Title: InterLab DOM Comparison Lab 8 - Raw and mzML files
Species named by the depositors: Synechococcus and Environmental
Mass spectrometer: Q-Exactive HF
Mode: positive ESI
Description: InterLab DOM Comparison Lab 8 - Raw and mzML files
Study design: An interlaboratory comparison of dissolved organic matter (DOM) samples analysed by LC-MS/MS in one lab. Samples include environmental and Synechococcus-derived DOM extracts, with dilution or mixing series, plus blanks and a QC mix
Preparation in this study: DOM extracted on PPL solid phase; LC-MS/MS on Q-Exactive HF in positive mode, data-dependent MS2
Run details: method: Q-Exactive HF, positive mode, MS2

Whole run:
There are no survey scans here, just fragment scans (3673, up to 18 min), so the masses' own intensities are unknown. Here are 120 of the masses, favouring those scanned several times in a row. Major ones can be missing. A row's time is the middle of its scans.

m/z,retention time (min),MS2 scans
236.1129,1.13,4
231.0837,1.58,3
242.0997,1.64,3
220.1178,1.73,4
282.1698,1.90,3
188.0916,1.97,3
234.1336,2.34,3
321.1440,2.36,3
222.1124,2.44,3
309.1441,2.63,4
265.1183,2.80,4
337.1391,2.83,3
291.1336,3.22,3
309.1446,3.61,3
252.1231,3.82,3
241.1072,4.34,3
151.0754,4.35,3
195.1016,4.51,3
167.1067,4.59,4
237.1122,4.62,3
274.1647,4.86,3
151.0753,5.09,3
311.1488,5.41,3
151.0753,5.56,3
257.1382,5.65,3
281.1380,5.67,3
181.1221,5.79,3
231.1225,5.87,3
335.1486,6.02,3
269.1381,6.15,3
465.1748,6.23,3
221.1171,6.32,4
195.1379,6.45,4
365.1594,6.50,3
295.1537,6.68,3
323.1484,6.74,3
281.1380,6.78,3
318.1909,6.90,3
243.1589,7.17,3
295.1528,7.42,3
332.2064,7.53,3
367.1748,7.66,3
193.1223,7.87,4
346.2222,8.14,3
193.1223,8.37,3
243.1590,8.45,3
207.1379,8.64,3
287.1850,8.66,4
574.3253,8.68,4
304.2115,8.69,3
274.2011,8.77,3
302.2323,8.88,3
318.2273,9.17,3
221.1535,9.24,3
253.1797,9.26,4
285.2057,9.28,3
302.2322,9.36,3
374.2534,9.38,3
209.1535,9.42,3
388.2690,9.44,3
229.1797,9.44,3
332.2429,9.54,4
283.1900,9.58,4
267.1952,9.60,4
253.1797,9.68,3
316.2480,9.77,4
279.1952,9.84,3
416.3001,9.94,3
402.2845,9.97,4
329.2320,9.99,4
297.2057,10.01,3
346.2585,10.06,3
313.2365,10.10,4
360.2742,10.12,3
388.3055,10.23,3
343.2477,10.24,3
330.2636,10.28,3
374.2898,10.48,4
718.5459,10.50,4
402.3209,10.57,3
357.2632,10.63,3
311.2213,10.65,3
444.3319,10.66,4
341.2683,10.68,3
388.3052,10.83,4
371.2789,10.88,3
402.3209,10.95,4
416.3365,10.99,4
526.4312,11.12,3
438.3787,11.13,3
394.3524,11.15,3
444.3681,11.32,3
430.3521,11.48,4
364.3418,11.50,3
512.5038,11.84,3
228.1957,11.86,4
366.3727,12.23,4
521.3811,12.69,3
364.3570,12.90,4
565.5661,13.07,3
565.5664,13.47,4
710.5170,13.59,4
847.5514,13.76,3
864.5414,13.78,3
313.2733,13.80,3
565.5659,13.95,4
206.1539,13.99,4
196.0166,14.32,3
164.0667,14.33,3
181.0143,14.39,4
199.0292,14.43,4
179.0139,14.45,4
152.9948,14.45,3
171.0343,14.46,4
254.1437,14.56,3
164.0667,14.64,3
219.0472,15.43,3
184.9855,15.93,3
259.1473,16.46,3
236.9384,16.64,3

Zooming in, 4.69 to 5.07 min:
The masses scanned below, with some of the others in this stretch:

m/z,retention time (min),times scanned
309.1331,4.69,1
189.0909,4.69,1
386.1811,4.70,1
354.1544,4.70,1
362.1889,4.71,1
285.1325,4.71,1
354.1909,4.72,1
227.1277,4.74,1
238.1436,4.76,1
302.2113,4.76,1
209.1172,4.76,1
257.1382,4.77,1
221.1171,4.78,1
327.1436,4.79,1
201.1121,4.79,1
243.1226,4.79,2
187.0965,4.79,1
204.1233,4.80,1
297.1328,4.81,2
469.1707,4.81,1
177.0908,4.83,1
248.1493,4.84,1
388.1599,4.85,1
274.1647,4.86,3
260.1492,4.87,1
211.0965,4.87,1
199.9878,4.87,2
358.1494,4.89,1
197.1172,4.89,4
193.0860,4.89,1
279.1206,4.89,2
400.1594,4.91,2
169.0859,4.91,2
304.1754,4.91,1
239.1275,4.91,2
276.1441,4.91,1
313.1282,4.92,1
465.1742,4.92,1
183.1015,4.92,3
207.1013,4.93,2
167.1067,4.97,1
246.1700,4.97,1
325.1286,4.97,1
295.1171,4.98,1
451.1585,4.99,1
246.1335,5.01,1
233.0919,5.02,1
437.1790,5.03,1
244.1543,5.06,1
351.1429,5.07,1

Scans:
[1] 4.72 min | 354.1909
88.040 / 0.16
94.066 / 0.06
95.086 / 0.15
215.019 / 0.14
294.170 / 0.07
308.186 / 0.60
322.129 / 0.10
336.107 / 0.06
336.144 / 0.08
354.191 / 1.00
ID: Likely formula C18H27NO6 ([M+H]+, ion C18H28NO6+).
Assigned peaks: 88.040: C3H6NO2+; 94.066: C6H8N+; 95.086: C7H11+; 308.186: C17H26NO4+ loss of CH2O2; 354.191: C18H28NO6+ precursor

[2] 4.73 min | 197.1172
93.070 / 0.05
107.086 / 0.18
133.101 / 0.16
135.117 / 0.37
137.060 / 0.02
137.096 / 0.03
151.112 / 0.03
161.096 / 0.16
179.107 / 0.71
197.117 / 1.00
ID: Level 2: Loliolide | C11H16O3 | [M+H]+ | O1C(=O)C=C2C(C)(C)CC(O)CC12C Stereochemistry is not determined.
Assigned peaks: 93.070: C7H9+ loss of C4H8O3; 107.086: C8H11+ loss of C3H6O3; 133.101: C10H13+ loss of CH2O2 + H2O; 135.117: C10H15+ loss of CH2O3; 137.060: C8H9O2+ loss of C3H8O; 137.096: C9H13O+ loss of C2H4O2; 151.112: C10H15O+ loss of CH2O2; 161.096: C11H13O+ loss of 2 H2O; 179.107: C11H15O2+ loss of H2O; 197.117: C11H17O3+ precursor

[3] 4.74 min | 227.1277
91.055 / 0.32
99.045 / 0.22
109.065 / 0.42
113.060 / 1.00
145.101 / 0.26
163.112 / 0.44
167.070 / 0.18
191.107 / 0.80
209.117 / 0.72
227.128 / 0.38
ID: Likely formula C12H18O4 ([M+H]+, ion C12H19O4+).
Assigned peaks: 91.055: C7H7+ loss of C5H12O4; 99.045: C5H7O2+ loss of C7H12O2; 109.065: C7H9O+ loss of C5H10O3; 113.060: C6H9O2+ loss of C6H10O2; 145.101: C11H13+; 163.112: C11H15O+ loss of CH2O2 + H2O; 167.070: C9H11O3+ loss of C3H8O; 191.107: C12H15O2+ loss of 2 H2O; 209.117: C12H17O3+ loss of H2O; 227.128: C12H19O4+ precursor

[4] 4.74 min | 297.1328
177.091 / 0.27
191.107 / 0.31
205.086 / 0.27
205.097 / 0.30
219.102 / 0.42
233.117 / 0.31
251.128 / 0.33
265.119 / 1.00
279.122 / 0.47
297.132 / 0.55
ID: Mass differences fit H2O to 279.122, CH2O2 to 251.128, CH2O2 + H2O to 233.117. No confident formula. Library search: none.

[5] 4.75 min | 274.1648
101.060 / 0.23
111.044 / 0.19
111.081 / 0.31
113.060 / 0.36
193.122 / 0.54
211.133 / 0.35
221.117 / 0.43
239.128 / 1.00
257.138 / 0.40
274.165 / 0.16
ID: Composition C13H24NO5+; not identified further.
Assigned peaks: 101.060: C5H9O2+ loss of C8H15NO3; 111.044: C6H7O2+ loss of C7H17NO3; 111.081: C7H11O+ loss of C6H13NO4; 113.060: C6H9O2+ loss of C7H15NO3; 193.122: C12H17O2+; 211.133: C12H19O3+ loss of CH5NO2; 221.117: C13H17O3+ loss of 2 H2O + NH3; 239.128: C13H19O4+ loss of H2O + NH3; 257.138: C13H21O5+ loss of NH3; 274.165: C13H24NO5+ precursor

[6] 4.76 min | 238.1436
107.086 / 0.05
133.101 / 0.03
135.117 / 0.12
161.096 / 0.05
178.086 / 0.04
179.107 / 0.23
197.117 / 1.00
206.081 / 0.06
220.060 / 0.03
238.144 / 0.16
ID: Composition C13H20NO3+; not identified further.
Assigned peaks: 107.086: C8H11+ loss of C5H9NO3; 135.117: C10H15+ loss of C3H5NO3; 161.096: C11H13O+ loss of C2H7NO2; 178.086: C10H12NO2+ loss of C3H8O; 179.107: C11H15O2+ loss of C2H5NO; 197.117: C11H17O3+ loss of C2H3N; 238.144: C13H20NO3+ precursor

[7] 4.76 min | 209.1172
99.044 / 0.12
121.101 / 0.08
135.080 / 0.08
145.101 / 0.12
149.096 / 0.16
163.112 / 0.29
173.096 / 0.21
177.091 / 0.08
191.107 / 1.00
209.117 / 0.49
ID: Composition C12H17O3+; not identified further.
Assigned peaks: 99.044: C5H7O2+ loss of C7H10O; 121.101: C9H13+ loss of C3H4O3; 135.080: C9H11O+ loss of C3H6O2; 145.101: C11H13+ loss of CH2O2 + H2O; 149.096: C10H13O+ loss of C2H4O2; 163.112: C11H15O+ loss of CH2O2; 173.096: C12H13O+ loss of 2 H2O; 177.091: C11H13O2+ loss of CH4O; 191.107: C12H15O2+ loss of H2O; 209.117: C12H17O3+ precursor

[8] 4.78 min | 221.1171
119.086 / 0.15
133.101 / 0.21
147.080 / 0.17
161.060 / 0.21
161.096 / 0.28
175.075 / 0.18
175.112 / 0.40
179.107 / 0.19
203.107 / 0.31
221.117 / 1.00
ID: Composition C13H17O3+; not identified further.
Assigned peaks: 119.086: C9H11+ loss of C4H6O3; 133.101: C10H13+ loss of C3H4O3; 147.080: C10H11O+ loss of C3H6O2; 161.060: C10H9O2+ loss of C3H8O; 161.096: C11H13O+ loss of C2H4O2; 175.075: C11H11O2+ loss of C2H6O; 175.112: C12H15O+ loss of CH2O2; 179.107: C11H15O2+ loss of C2H2O; 203.107: C13H15O2+ loss of H2O; 221.117: C13H17O3+ precursor

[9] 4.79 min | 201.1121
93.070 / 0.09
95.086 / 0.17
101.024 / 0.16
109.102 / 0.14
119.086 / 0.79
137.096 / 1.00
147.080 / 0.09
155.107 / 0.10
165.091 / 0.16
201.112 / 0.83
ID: Composition C10H17O4+; not identified further.
Assigned peaks: 93.070: C7H9+ loss of C3H8O4; 95.086: C7H11+ loss of C3H6O4; 101.024: C4H5O3+ loss of C6H12O; 109.102: C8H13+ loss of C2H4O4; 119.086: C9H11+; 137.096: C9H13O+ loss of CH2O2 + H2O; 147.080: C10H11O+ loss of 3 H2O; 155.107: C9H15O2+ loss of CH2O2; 165.091: C10H13O2+ loss of 2 H2O; 201.112: C10H17O4+ precursor

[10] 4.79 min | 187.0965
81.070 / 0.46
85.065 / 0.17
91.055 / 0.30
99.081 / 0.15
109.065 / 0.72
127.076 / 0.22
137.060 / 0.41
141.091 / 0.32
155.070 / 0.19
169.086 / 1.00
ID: Composition C9H15O4+; not identified further.
Assigned peaks: 81.070: C6H9+ loss of C3H6O4; 85.065: C5H9O+ loss of C4H6O3; 91.055: C7H7+; 99.081: C6H11O+ loss of C3H4O3; 109.065: C7H9O+ loss of C2H6O3; 127.076: C7H11O2+ loss of C2H4O2; 137.060: C8H9O2+; 141.091: C8H13O2+ loss of CH2O2; 155.070: C8H11O3+ loss of CH4O; 169.086: C9H13O3+ loss of H2O

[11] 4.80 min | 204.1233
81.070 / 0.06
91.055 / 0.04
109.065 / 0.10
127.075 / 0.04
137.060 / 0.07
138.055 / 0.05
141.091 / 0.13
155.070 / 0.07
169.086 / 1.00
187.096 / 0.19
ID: Composition C9H18NO4+; not identified further.
Assigned peaks: 81.070: C6H9+ loss of C3H9NO4; 91.055: C7H7+; 109.065: C7H9O+; 137.060: C8H9O2+; 141.091: C8H13O2+ loss of CH5NO2; 155.070: C8H11O3+; 169.086: C9H13O3+ loss of H2O + NH3; 187.096: C9H15O4+ loss of NH3

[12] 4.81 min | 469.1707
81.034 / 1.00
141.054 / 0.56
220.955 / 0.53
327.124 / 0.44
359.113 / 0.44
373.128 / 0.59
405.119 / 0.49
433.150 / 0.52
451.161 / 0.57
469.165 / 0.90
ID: Mass differences fit H2O to 451.161, 2 H2O to 433.150. Tentative formulas, best first: C22H29O11+ 0.89. Top candidate: [M+H]+ of C22H28O11. Assuming C22H29O11+: assigned product ions: 451.161 C22H27O10+, 433.150 C22H25O9+, 405.119 C20H21O9+, 373.128 C20H21O7+, 359.113 C19H19O7+, 327.124 C19H19O5+, 141.054 C7H9O3+, 81.034 C5H5O+. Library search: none.

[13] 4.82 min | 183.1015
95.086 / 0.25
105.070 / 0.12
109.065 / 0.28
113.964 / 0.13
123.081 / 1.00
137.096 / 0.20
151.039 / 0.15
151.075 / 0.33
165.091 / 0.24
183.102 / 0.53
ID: Composition C10H15O3+; not identified further.
Assigned peaks: 95.086: C7H11+ loss of C3H4O3; 105.070: C8H9+ loss of C2H6O3; 109.065: C7H9O+ loss of C3H6O2; 123.081: C8H11O+ loss of C2H4O2; 137.096: C9H13O+ loss of CH2O2; 151.075: C9H11O2+ loss of CH4O; 165.091: C10H13O2+ loss of H2O; 183.102: C10H15O3+ precursor

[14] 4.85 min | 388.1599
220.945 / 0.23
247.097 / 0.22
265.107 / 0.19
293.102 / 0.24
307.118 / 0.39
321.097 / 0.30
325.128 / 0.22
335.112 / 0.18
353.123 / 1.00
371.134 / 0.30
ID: Likely formula C17H22O9 ([M+NH4]+, ion C17H26NO9+). A better scan would help confirm this.
Assigned peaks: 247.097: C14H15O4+; 265.107: C14H17O5+ loss of C3H9NO4; 293.102: C15H17O6+; 307.118: C16H19O6+; 321.097: C16H17O7+; 325.128: C16H21O7+ loss of CH5NO2; 335.112: C17H19O7+ loss of 2 H2O + NH3; 353.123: C17H21O8+ loss of H2O + NH3; 371.134: C17H23O9+ loss of NH3

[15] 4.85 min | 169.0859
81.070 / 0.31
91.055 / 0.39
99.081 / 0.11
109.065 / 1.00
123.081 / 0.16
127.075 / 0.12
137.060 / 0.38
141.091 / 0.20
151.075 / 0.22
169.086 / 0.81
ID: Composition C9H13O3+; not identified further.
Assigned peaks: 81.070: C6H9+ loss of C3H4O3; 91.055: C7H7+ loss of C2H6O3; 99.081: C6H11O+ loss of C3H2O2; 109.065: C7H9O+ loss of C2H4O2; 123.081: C8H11O+ loss of CH2O2; 127.075: C7H11O2+ loss of C2H2O; 137.060: C8H9O2+ loss of CH4O; 141.091: C8H13O2+ loss of CO; 151.075: C9H11O2+ loss of H2O; 169.086: C9H13O3+ precursor

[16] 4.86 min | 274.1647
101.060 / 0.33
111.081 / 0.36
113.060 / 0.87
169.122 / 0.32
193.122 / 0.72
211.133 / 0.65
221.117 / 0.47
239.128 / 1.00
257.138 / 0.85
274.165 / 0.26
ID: Composition C13H24NO5+; not identified further.
Assigned peaks: 101.060: C5H9O2+ loss of C8H15NO3; 111.081: C7H11O+ loss of C6H13NO4; 113.060: C6H9O2+ loss of C7H15NO3; 169.122: C10H17O2+ loss of C3H7NO3; 193.122: C12H17O2+; 211.133: C12H19O3+ loss of CH5NO2; 221.117: C13H17O3+ loss of 2 H2O + NH3; 239.128: C13H19O4+ loss of H2O + NH3; 257.138: C13H21O5+ loss of NH3; 274.165: C13H24NO5+ precursor

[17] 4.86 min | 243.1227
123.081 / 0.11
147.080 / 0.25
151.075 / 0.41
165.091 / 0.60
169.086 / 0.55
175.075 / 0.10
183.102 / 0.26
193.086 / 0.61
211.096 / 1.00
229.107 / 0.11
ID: Likely formula C12H18O5 ([M+H]+, ion C12H19O5+).
Assigned peaks: 123.081: C8H11O+ loss of C4H8O4; 147.080: C10H11O+; 151.075: C9H11O2+ loss of C3H8O3; 165.091: C10H13O2+ loss of C2H6O3; 169.086: C9H13O3+ loss of C3H6O2; 175.075: C11H11O2+; 183.102: C10H15O3+ loss of C2H4O2; 193.086: C11H13O3+; 211.096: C11H15O4+ loss of CH4O; 229.107: C11H17O5+ loss of CH2

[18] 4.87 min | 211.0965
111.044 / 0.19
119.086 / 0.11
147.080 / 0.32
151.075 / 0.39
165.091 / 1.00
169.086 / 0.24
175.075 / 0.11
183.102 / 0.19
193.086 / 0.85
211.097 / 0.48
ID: Composition C11H15O4+; not identified further.
Assigned peaks: 111.044: C6H7O2+ loss of C5H8O2; 119.086: C9H11+ loss of C2H4O4; 147.080: C10H11O+ loss of CH2O2 + H2O; 151.075: C9H11O2+ loss of C2H4O2; 165.091: C10H13O2+ loss of CH2O2; 169.086: C9H13O3+ loss of C2H2O; 175.075: C11H11O2+ loss of 2 H2O; 183.102: C10H15O3+ loss of CO; 193.086: C11H13O3+ loss of H2O; 211.097: C11H15O4+ precursor

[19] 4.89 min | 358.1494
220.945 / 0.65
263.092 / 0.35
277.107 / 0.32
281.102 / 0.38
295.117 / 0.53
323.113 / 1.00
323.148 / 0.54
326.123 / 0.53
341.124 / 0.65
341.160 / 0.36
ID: Composition C16H24NO8+; not identified further.
Assigned peaks: 263.092: C14H15O5+; 277.107: C15H17O5+; 281.102: C14H17O6+ loss of C2H7NO2; 323.113: C16H19O7+ loss of H2O + NH3; 341.124: C16H21O8+ loss of NH3

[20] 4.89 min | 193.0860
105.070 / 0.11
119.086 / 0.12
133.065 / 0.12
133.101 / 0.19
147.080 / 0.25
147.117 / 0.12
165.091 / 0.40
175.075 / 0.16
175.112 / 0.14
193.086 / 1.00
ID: Composition C11H13O3+; not identified further.
Assigned peaks: 105.070: C8H9+ loss of C3H4O3; 119.086: C9H11+ loss of C2H2O3; 133.065: C9H9O+ loss of C2H4O2; 147.080: C10H11O+ loss of CH2O2; 165.091: C10H13O2+ loss of CO; 175.075: C11H11O2+ loss of H2O; 193.086: C11H13O3+ precursor

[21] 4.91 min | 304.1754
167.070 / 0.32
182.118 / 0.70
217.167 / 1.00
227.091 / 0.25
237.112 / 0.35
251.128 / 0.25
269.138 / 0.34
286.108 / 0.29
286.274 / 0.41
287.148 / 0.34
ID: Ion formula probably C14H26NO6+.

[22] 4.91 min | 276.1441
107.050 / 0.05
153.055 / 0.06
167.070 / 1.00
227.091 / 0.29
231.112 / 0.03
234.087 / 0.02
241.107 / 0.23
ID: Likely formula C12H18O6 ([M+NH4]+, ion C12H22NO6+).
Assigned peaks: 107.050: C7H7O+; 167.070: C9H11O3+; 227.091: C11H15O5+; 241.107: C12H17O5+ loss of H2O + NH3

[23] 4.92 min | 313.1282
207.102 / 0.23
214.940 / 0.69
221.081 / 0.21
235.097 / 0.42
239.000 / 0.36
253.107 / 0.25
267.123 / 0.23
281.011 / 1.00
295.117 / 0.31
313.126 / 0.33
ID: Likely formula C15H20O7 ([M+H]+, ion C15H21O7+).
Assigned peaks: 207.102: C12H15O3+ loss of C3H6O4; 221.081: C12H13O4+ loss of C3H8O3; 235.097: C13H15O4+ loss of C2H6O3; 253.107: C13H17O5+ loss of C2H4O2; 267.123: C14H19O5+ loss of CH2O2; 313.126: C15H21O7+ precursor

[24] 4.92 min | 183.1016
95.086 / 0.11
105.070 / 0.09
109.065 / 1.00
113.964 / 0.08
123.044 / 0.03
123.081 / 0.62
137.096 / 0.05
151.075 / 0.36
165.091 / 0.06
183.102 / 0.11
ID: Composition C10H15O3+; not identified further.
Assigned peaks: 95.086: C7H11+ loss of C3H4O3; 105.070: C8H9+ loss of C2H6O3; 109.065: C7H9O+ loss of C3H6O2; 123.081: C8H11O+ loss of C2H4O2; 137.096: C9H13O+ loss of CH2O2; 151.075: C9H11O2+ loss of CH4O; 165.091: C10H13O2+ loss of H2O; 183.102: C10H15O3+ precursor

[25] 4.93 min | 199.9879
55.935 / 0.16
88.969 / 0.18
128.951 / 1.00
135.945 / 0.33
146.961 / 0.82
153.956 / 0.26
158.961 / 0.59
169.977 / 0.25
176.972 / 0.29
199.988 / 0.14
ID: Likely inorganic or metal-containing ion.

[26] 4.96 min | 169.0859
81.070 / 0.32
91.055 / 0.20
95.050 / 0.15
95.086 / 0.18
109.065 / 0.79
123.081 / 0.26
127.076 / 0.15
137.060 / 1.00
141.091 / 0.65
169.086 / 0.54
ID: Level 3: related to the [M+H-H2O]+ ion of Vanylglycol, COc1cc(C(O)CO)ccc1O, with +H2 (+2.0157 Da). Ion formula C9H13O3+. Treat the relationship as a lead only.
Assigned peaks: 81.070: C6H9+ loss of C3H4O3; 91.055: C7H7+ loss of C2H6O3; 95.050: C6H7O+ loss of C3H6O2; 109.065: C7H9O+ loss of C2H4O2; 123.081: C8H11O+ loss of CH2O2; 127.076: C7H11O2+ loss of C2H2O; 137.060: C8H9O2+ loss of CH4O; 169.086: C9H13O3+ precursor

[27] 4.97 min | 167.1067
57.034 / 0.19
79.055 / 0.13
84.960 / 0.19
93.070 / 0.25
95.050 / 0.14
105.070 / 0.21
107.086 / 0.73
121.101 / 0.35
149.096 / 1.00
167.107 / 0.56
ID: Composition C10H15O2+; not identified further.
Assigned peaks: 57.034: C3H5O+ loss of C7H10O; 79.055: C6H7+ loss of C4H8O2; 93.070: C7H9+ loss of C3H6O2; 95.050: C6H7O+ loss of C4H8O; 105.070: C8H9+ loss of C2H6O2; 107.086: C8H11+ loss of C2H4O2; 121.101: C9H13+ loss of CH2O2; 149.096: C10H13O+ loss of H2O; 167.107: C10H15O2+ precursor

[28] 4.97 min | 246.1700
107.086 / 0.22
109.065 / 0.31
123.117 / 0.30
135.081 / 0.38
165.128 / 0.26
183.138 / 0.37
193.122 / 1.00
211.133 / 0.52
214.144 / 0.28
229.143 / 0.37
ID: Composition C12H24NO4+; not identified further.
Assigned peaks: 107.086: C8H11+; 109.065: C7H9O+; 123.117: C9H15+ loss of C3H9NO4; 135.081: C9H11O+; 165.128: C11H17O+; 183.138: C11H19O2+ loss of CH5NO2; 193.122: C12H17O2+ loss of 2 H2O + NH3; 211.133: C12H19O3+ loss of H2O + NH3; 214.144: C11H20NO3+ loss of CH4O; 229.143: C12H21O4+ loss of NH3

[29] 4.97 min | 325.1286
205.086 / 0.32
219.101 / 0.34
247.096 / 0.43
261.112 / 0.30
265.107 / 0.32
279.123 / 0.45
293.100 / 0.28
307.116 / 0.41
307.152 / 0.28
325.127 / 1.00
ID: Likely formula C16H20O7 ([M+H]+, ion C16H21O7+).
Assigned peaks: 205.086: C12H13O3+ loss of C4H8O4; 219.101: C13H15O3+ loss of C3H6O4; 247.096: C14H15O4+ loss of C2H6O3; 261.112: C15H17O4+ loss of CH2O2 + H2O; 265.107: C14H17O5+ loss of C2H4O2; 279.123: C15H19O5+ loss of CH2O2; 325.127: C16H21O7+ precursor

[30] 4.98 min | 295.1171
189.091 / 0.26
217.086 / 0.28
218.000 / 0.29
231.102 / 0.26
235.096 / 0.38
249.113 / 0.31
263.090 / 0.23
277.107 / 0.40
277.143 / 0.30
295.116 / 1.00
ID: Elutes with scan 23, and the two masses fit one molecule, C15H20O7, as [M+H]+ there and [M+H-H2O]+ here. Without that clue: Mass differences fit H2O to 277.107, CH2O2 to 249.113, C2H4O2 to 235.096, CH2O2 + H2O to 231.102. No confident formula. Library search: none.

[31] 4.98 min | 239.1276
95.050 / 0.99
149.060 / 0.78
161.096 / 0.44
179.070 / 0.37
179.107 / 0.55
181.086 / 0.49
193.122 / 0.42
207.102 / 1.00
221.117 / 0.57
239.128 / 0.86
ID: Composition C13H19O4+; not identified further.
Assigned peaks: 95.050: C6H7O+ loss of C7H12O3; 149.060: C9H9O2+ loss of C4H10O2; 161.096: C11H13O+ loss of C2H6O3; 179.070: C10H11O3+ loss of C3H8O; 179.107: C11H15O2+ loss of C2H4O2; 181.086: C10H13O3+ loss of C3H6O; 193.122: C12H17O2+ loss of CH2O2; 207.102: C12H15O3+ loss of CH4O; 221.117: C13H17O3+ loss of H2O; 239.128: C13H19O4+ precursor

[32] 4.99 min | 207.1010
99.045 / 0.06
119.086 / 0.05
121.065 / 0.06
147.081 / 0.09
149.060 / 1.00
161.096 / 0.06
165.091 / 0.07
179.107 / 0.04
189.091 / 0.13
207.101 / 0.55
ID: Composition C12H15O3+; not identified further.
Assigned peaks: 99.045: C5H7O2+ loss of C7H8O; 119.086: C9H11+ loss of C3H4O3; 121.065: C8H9O+ loss of C4H6O2; 147.081: C10H11O+ loss of C2H4O2; 149.060: C9H9O2+ loss of C3H6O; 161.096: C11H13O+ loss of CH2O2; 165.091: C10H13O2+ loss of C2H2O; 189.091: C12H13O2+ loss of H2O; 207.101: C12H15O3+ precursor

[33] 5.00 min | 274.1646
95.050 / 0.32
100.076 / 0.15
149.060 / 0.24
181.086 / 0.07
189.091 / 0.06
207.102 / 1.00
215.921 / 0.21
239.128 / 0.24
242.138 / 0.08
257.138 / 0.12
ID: Composition C13H24NO5+; not identified further.
Assigned peaks: 95.050: C6H7O+ loss of C7H17NO4; 149.060: C9H9O2+; 181.086: C10H13O3+; 189.091: C12H13O2+; 207.102: C12H15O3+; 239.128: C13H19O4+ loss of H2O + NH3; 242.138: C12H20NO4+ loss of CH4O; 257.138: C13H21O5+ loss of NH3

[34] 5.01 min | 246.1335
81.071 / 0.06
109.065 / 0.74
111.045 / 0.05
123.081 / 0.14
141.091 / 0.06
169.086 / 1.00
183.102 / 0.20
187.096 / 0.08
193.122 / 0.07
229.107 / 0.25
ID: Likely formula C11H16O5 ([M+NH4]+, ion C11H20NO5+).
Assigned peaks: 81.071: C6H9+ loss of C5H11NO5; 109.065: C7H9O+ loss of C4H11NO4; 111.045: C6H7O2+ loss of C5H13NO3; 123.081: C8H11O+ loss of C3H9NO4; 141.091: C8H13O2+ loss of C3H7NO3; 169.086: C9H13O3+ loss of C2H7NO2; 183.102: C10H15O3+ loss of CH5NO2; 187.096: C9H15O4+ loss of C2H5NO; 229.107: C11H17O5+ loss of NH3

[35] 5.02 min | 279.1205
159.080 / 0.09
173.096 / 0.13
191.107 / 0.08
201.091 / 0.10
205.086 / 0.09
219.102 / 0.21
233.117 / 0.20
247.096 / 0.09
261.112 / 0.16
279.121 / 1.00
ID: Likely formula C13H20O5 ([M+Na]+, ion C13H20NaO5+). This ion alone may not settle the call.
Assigned peaks: 159.080: C11H11O+; 173.096: C12H13O+; 191.107: C12H15O2+; 201.091: C13H13O2+; 205.086: C12H13O3+; 219.102: C13H15O3+; 247.096: C12H16NaO4+ loss of CH4O; 279.121: C13H20NaO5+ precursor

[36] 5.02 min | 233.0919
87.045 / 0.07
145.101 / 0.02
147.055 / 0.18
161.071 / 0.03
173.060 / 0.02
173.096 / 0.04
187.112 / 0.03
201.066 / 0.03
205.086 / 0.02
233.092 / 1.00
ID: Likely formula C12H12N2O3 ([M+H]+, ion C12H13N2O3+).
Assigned peaks: 87.045: C4H7O2+ loss of C8H6N2O; 145.101: C11H13+ loss of CN2O3; 147.055: C8H7N2O+ loss of C4H6O2; 161.071: C9H9N2O+ loss of C3H4O2; 173.060: C11H9O2+ loss of CH4N2O; 201.066: C11H9N2O2+ loss of CH4O; 233.092: C12H13N2O3+ precursor

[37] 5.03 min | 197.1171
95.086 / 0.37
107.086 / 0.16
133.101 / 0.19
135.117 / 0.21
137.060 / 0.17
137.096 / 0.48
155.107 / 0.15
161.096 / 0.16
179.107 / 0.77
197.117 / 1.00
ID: Likely formula C11H16O3 ([M+H]+, ion C11H17O3+).
Assigned peaks: 95.086: C7H11+ loss of C4H6O3; 107.086: C8H11+ loss of C3H6O3; 133.101: C10H13+ loss of CH2O2 + H2O; 135.117: C10H15+ loss of CH2O3; 137.060: C8H9O2+ loss of C3H8O; 137.096: C9H13O+ loss of C2H4O2; 155.107: C9H15O2+ loss of C2H2O; 161.096: C11H13O+ loss of 2 H2O; 179.107: C11H15O2+ loss of H2O; 197.117: C11H17O3+ precursor
Ranked candidates for C11H16O3 [M+H]+: Loliolide, CC1(C)CC(O)CC2(C)OC(=O)C=C12 (0.29); other (0.71)

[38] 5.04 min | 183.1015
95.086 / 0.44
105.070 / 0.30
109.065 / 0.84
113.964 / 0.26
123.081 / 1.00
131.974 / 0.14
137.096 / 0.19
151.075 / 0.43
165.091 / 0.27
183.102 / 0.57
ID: Composition C10H15O3+; not identified further.
Assigned peaks: 95.086: C7H11+ loss of C3H4O3; 105.070: C8H9+ loss of C2H6O3; 109.065: C7H9O+ loss of C3H6O2; 123.081: C8H11O+ loss of C2H4O2; 137.096: C9H13O+ loss of CH2O2; 151.075: C9H11O2+ loss of CH4O; 165.091: C10H13O2+ loss of H2O; 183.102: C10H15O3+ precursor

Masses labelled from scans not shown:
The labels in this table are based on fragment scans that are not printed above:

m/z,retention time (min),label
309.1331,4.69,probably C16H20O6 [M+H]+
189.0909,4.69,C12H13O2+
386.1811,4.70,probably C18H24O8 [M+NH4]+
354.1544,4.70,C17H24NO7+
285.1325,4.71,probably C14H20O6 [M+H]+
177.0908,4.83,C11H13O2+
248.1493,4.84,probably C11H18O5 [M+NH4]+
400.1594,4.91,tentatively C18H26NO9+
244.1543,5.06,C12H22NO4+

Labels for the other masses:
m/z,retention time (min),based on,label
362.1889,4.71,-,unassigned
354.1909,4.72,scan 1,probably C18H27NO6 [M+H]+
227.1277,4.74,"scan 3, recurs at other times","probably C12H18O4 [M+H]+ (perhaps background, or a peak's tail)"
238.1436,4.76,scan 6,C13H20NO3+
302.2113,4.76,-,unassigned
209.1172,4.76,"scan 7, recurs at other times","C12H17O3+ (perhaps background, or a peak's tail)"
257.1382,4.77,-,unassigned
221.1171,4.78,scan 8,C13H17O3+
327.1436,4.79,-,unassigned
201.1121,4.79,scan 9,C10H17O4+
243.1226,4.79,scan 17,probably C12H18O5 [M+H]+
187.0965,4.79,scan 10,C9H15O4+
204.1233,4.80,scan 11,C9H18NO4+
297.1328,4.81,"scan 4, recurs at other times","unassigned (perhaps background, or a peak's tail)"
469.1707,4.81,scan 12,unassigned
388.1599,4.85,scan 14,probably C17H22O9 [M+NH4]+
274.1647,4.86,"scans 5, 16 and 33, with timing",probably [M+NH4]+ of the molecule that gives 279.1206 (C13H20O5)
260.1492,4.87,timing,probably [M+NH4]+ of the molecule that gives 243.1226 (C12H18O5)
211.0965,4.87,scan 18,C11H15O4+
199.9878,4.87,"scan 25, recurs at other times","probably an inorganic or metal-containing ion (perhaps background, or a peak's tail)"
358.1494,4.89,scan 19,C16H24NO8+
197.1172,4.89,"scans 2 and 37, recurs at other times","putatively Loliolide, C11H16O3 [M+H]+ (perhaps background, or a peak's tail)"
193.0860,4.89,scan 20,C11H13O3+
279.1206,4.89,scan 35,probably C13H20O5 [M+Na]+
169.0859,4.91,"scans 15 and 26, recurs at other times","C9H13O3+ (perhaps background, or a peak's tail)"
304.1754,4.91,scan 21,tentatively C14H26NO6+
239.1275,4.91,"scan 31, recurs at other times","C13H19O4+ (perhaps background, or a peak's tail)"
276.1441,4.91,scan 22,probably C12H18O6 [M+NH4]+
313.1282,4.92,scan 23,probably C15H20O7 [M+H]+
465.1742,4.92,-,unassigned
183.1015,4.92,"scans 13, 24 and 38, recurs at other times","C10H15O3+ (perhaps background, or a peak's tail)"
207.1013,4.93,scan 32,C12H15O3+
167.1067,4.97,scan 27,C10H15O2+
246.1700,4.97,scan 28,C12H24NO4+
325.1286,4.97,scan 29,probably C16H20O7 [M+H]+
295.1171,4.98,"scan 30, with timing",probably [M+H-H2O]+ of the molecule that gives 313.1282 (C15H20O7)
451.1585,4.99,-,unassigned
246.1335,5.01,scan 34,probably C11H16O5 [M+NH4]+
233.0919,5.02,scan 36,probably C12H12N2O3 [M+H]+
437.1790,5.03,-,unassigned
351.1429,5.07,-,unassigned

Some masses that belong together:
- At 4.79 min, 2 masses probably come from one molecule, C12H18O5: 243.1226 [M+H]+ and 260.1492 [M+NH4]+.
- At 4.89 min, 2 masses probably come from one molecule, C13H20O5: 279.1206 [M+Na]+ and 274.1647 [M+NH4]+.
- At 4.92 min, 2 masses probably come from one molecule, C15H20O7: 313.1282 [M+H]+ and 295.1171 [M+H-H2O]+.